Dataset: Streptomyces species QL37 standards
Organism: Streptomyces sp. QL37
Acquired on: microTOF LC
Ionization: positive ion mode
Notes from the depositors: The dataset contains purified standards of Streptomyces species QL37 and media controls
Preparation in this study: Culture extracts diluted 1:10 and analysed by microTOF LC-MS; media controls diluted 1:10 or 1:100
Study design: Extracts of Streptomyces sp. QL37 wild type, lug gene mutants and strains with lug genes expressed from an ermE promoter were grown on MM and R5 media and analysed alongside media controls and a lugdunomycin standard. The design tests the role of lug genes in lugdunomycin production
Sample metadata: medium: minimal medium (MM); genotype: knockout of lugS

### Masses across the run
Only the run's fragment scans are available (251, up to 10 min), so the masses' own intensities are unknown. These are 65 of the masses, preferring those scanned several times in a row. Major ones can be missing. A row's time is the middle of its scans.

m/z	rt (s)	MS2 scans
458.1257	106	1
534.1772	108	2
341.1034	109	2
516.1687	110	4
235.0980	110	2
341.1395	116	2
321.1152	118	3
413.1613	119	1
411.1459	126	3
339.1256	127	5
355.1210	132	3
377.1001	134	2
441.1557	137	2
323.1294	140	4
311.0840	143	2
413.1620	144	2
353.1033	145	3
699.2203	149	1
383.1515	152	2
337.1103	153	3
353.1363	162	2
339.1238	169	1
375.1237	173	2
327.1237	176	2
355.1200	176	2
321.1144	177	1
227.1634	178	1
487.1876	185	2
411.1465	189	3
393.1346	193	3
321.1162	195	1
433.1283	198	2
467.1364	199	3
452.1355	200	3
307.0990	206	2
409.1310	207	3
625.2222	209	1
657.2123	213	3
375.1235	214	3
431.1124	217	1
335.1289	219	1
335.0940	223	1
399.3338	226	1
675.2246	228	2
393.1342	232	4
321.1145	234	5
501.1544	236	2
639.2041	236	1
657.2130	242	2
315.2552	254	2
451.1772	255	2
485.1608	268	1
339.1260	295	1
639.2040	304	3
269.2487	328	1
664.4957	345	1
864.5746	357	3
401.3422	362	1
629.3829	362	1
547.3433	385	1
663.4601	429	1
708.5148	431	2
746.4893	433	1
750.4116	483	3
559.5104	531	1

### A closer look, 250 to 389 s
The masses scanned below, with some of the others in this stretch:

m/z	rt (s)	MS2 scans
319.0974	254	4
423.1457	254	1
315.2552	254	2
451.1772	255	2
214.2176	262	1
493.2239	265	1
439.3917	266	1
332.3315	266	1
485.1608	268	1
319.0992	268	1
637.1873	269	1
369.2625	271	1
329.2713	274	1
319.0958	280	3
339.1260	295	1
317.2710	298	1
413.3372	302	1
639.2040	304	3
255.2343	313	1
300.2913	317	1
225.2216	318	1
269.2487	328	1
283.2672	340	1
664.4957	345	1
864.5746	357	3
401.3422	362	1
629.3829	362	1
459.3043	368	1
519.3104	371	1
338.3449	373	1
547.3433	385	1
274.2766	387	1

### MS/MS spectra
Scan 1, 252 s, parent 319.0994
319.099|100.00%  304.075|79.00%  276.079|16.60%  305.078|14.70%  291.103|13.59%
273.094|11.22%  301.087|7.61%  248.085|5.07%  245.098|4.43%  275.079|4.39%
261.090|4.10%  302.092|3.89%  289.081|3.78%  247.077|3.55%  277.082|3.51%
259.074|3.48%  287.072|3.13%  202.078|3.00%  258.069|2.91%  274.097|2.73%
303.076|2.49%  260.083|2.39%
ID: The ion is C20H15O4+.
Assigned peaks:
- 319.099 C20H15O4+ (precursor)
- 301.087 C20H13O3+
- 273.094 C19H13O2+
- 261.090 C18H13O2+
- 259.074 C18H11O2+
- 247.077 C17H11O2+
- 245.098 C18H13O+

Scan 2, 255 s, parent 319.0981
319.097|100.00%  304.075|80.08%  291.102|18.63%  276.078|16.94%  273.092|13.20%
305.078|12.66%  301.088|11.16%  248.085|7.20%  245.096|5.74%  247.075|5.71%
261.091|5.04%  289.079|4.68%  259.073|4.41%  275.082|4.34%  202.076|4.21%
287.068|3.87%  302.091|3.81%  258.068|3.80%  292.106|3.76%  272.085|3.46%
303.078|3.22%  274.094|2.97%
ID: The ion is C20H15O4+.
Assigned peaks:
- 319.097 C20H15O4+ (precursor)
- 301.088 C20H13O3+
- 287.068 C19H11O3+
- 273.092 C19H13O2+
- 261.091 C18H13O2+
- 259.073 C18H11O2+
- 247.075 C17H11O2+
- 245.096 C18H13O+

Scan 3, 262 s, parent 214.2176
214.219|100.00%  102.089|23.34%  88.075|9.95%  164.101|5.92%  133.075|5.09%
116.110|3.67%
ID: Likely formula C13H27NO ([M+H]+, ion C13H28NO+).
Structure candidates for C13H27NO [M+H]+, most likely first:
- N-methyldodecanamide, CCCCCCCCCCCC(=O)NC: 0.07
- N-(9-methyldecyl)acetamide, CC(=O)NCCCCCCCCC(C)C: 0.06
- N-undecylacetamide, CCCCCCCCCCCNC(C)=O (in silico): 0.05
- none of these: 0.82
Assigned peaks:
- 214.219 C13H28NO+ (precursor)
- 102.089 C5H12NO+
- 88.075 C4H10NO+

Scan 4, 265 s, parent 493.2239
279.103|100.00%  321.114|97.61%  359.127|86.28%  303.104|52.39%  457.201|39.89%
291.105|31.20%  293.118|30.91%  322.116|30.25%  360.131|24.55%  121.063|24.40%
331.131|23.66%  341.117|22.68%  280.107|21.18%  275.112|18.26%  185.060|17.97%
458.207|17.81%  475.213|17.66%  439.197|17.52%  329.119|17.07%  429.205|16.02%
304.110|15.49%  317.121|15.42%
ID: Ion formula probably C29H33O7+.
Assigned peaks:
- 475.213 C29H31O6+
- 457.201 C29H29O5+
- 429.205 C28H29O4+
- 359.127 C23H19O4+
- 331.131 C22H19O3+
- 329.119 C22H17O3+
- 321.114 C20H17O4+
- 303.104 C20H15O3+
- 293.118 C19H17O3+
- 279.103 C18H15O3+
- 275.112 C12H19O7+
- 185.060 C12H9O2+

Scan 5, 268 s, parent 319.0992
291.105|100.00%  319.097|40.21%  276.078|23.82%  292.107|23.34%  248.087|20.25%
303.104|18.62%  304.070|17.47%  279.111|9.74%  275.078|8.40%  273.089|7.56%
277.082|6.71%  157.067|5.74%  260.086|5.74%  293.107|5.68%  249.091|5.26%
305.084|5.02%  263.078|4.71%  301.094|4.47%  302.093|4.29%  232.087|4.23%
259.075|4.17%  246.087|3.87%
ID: The ion is C20H15O4+.
Assigned peaks:
- 319.097 C20H15O4+ (precursor)
- 305.084 C19H13O4+
- 273.089 C19H13O2+
- 259.075 C18H11O2+

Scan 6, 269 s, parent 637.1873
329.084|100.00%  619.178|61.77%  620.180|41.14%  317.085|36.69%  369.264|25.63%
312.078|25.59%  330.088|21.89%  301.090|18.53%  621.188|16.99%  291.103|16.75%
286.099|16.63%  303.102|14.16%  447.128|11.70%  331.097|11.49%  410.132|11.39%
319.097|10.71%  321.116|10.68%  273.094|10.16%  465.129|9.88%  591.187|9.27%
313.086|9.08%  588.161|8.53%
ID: Losses from the precursor: H2O to 619.178. Candidate ion formulas, none certain: C26H38O16P+, score 0.22; C28H33N2O15+, score 0.11; C23H33N4O17+, score 0.08.

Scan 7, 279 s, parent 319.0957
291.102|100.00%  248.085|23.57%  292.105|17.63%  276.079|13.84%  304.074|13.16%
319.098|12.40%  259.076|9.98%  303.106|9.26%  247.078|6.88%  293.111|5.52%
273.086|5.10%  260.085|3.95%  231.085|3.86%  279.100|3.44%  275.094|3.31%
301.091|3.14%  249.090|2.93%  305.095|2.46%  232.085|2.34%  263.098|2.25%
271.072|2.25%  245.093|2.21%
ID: The ion is C20H15O4+.
Assigned peaks:
- 319.098 C20H15O4+ (precursor)
- 259.076 C18H11O2+
- 247.078 C17H11O2+

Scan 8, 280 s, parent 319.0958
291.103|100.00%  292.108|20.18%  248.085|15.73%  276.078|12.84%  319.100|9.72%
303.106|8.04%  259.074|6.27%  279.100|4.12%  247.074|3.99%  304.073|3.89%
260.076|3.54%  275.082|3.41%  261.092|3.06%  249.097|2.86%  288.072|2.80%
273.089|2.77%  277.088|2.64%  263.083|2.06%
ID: The ion is C20H15O4+.
Assigned peaks:
- 319.100 C20H15O4+ (precursor)
- 259.074 C18H11O2+

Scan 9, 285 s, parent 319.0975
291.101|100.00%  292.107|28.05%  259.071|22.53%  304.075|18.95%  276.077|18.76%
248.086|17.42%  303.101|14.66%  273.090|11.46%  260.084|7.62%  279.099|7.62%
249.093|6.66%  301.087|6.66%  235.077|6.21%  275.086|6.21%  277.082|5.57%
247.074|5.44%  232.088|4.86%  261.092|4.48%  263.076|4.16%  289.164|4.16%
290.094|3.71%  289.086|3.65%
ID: The ion is C20H15O4+.
Assigned peaks:
- 301.087 C20H13O3+
- 273.090 C19H13O2+
- 261.092 C18H13O2+
- 249.093 C17H13O2+
- 247.074 C17H11O2+
- 235.077 C16H11O2+

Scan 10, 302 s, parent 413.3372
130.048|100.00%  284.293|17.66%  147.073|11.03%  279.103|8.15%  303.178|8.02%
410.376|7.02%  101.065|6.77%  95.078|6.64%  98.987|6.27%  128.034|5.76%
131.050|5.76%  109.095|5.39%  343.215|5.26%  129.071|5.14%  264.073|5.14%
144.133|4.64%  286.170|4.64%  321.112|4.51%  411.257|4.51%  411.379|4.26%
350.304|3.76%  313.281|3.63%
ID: Ion formula probably C23H45N2O4+. Much of the strong signal is not assigned to this ion.

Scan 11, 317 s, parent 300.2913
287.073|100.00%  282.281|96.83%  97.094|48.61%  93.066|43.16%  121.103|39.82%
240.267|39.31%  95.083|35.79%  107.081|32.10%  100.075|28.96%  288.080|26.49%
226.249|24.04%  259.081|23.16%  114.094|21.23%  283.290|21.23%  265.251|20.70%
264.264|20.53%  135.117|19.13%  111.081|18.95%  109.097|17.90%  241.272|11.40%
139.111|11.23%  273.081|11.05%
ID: The ion is C18H38NO2+. Much of the strong signal is not assigned to this ion.

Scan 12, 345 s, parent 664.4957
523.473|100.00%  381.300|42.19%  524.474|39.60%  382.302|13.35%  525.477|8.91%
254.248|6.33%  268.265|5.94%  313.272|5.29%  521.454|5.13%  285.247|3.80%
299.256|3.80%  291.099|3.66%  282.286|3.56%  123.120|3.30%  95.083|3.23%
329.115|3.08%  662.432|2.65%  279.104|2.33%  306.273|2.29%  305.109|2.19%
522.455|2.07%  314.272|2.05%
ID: Lipid: PE 30:0 (C35H70NO8P, [M+H]+).
Assigned peaks:
- 523.473 C33H63O4+
- 381.300 C23H41O4+
- 313.272 C19H37O3+
- 268.265 C17H34NO+
- 254.248 C16H32NO+

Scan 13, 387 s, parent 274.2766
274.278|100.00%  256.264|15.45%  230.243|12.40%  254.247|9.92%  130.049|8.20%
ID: Likely formula C16H35NO2 ([M+H]+, ion C16H36NO2+).

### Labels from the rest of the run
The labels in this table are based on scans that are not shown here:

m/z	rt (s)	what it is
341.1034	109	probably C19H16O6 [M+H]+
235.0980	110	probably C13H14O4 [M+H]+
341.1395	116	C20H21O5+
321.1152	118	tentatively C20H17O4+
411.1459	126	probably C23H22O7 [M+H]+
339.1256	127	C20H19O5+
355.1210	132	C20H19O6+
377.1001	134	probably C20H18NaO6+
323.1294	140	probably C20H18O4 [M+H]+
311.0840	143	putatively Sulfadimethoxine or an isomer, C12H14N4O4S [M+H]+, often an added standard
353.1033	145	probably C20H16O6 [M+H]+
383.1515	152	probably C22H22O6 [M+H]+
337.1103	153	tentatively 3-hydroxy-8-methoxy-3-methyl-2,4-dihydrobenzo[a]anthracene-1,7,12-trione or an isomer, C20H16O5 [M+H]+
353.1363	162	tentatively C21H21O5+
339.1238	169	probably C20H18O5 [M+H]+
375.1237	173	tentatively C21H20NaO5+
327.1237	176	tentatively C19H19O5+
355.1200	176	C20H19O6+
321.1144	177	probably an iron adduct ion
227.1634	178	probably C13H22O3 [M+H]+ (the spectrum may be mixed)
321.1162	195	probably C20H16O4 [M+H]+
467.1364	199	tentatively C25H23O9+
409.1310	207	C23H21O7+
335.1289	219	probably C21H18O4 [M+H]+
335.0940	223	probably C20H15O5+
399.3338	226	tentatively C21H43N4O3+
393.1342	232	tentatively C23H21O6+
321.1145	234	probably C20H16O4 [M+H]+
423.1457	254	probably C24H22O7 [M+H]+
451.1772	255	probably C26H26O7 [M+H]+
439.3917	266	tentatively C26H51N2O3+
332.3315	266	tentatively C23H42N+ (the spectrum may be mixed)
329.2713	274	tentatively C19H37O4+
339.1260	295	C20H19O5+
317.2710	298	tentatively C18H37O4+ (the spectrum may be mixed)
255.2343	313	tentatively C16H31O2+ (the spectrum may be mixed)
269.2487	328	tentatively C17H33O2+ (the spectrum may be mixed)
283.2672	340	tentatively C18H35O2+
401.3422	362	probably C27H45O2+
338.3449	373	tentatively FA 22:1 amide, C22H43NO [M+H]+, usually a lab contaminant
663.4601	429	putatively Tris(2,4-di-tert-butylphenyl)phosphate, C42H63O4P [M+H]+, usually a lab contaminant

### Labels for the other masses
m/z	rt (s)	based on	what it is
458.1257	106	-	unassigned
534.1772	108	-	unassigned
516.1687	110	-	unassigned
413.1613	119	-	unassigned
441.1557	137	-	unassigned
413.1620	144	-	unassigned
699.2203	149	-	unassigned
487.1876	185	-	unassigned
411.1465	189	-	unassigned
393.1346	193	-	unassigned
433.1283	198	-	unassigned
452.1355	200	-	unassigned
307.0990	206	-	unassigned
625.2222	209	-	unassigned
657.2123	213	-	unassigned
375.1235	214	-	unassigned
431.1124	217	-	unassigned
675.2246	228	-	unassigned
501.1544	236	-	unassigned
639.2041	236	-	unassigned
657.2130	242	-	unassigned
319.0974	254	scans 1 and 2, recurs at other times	C20H15O4+ (perhaps background, or a peak's tail)
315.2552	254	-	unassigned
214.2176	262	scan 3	probably C13H27NO [M+H]+
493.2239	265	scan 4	tentatively C29H33O7+
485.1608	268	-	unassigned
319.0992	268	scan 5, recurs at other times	C20H15O4+ (perhaps background, or a peak's tail)
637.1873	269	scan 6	unassigned
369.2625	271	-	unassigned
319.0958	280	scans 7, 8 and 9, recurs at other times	C20H15O4+ (perhaps background, or a peak's tail)
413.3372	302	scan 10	tentatively C23H45N2O4+ (the spectrum may be mixed)
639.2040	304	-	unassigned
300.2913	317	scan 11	probably C18H38NO2+ (the spectrum may be mixed)
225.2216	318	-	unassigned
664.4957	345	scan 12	PE 30:0, C35H70NO8P [M+H]+
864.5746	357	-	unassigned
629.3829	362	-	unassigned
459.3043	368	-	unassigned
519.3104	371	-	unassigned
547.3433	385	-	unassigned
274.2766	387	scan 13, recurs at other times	probably C16H35NO2 [M+H]+ (perhaps background, or a peak's tail)
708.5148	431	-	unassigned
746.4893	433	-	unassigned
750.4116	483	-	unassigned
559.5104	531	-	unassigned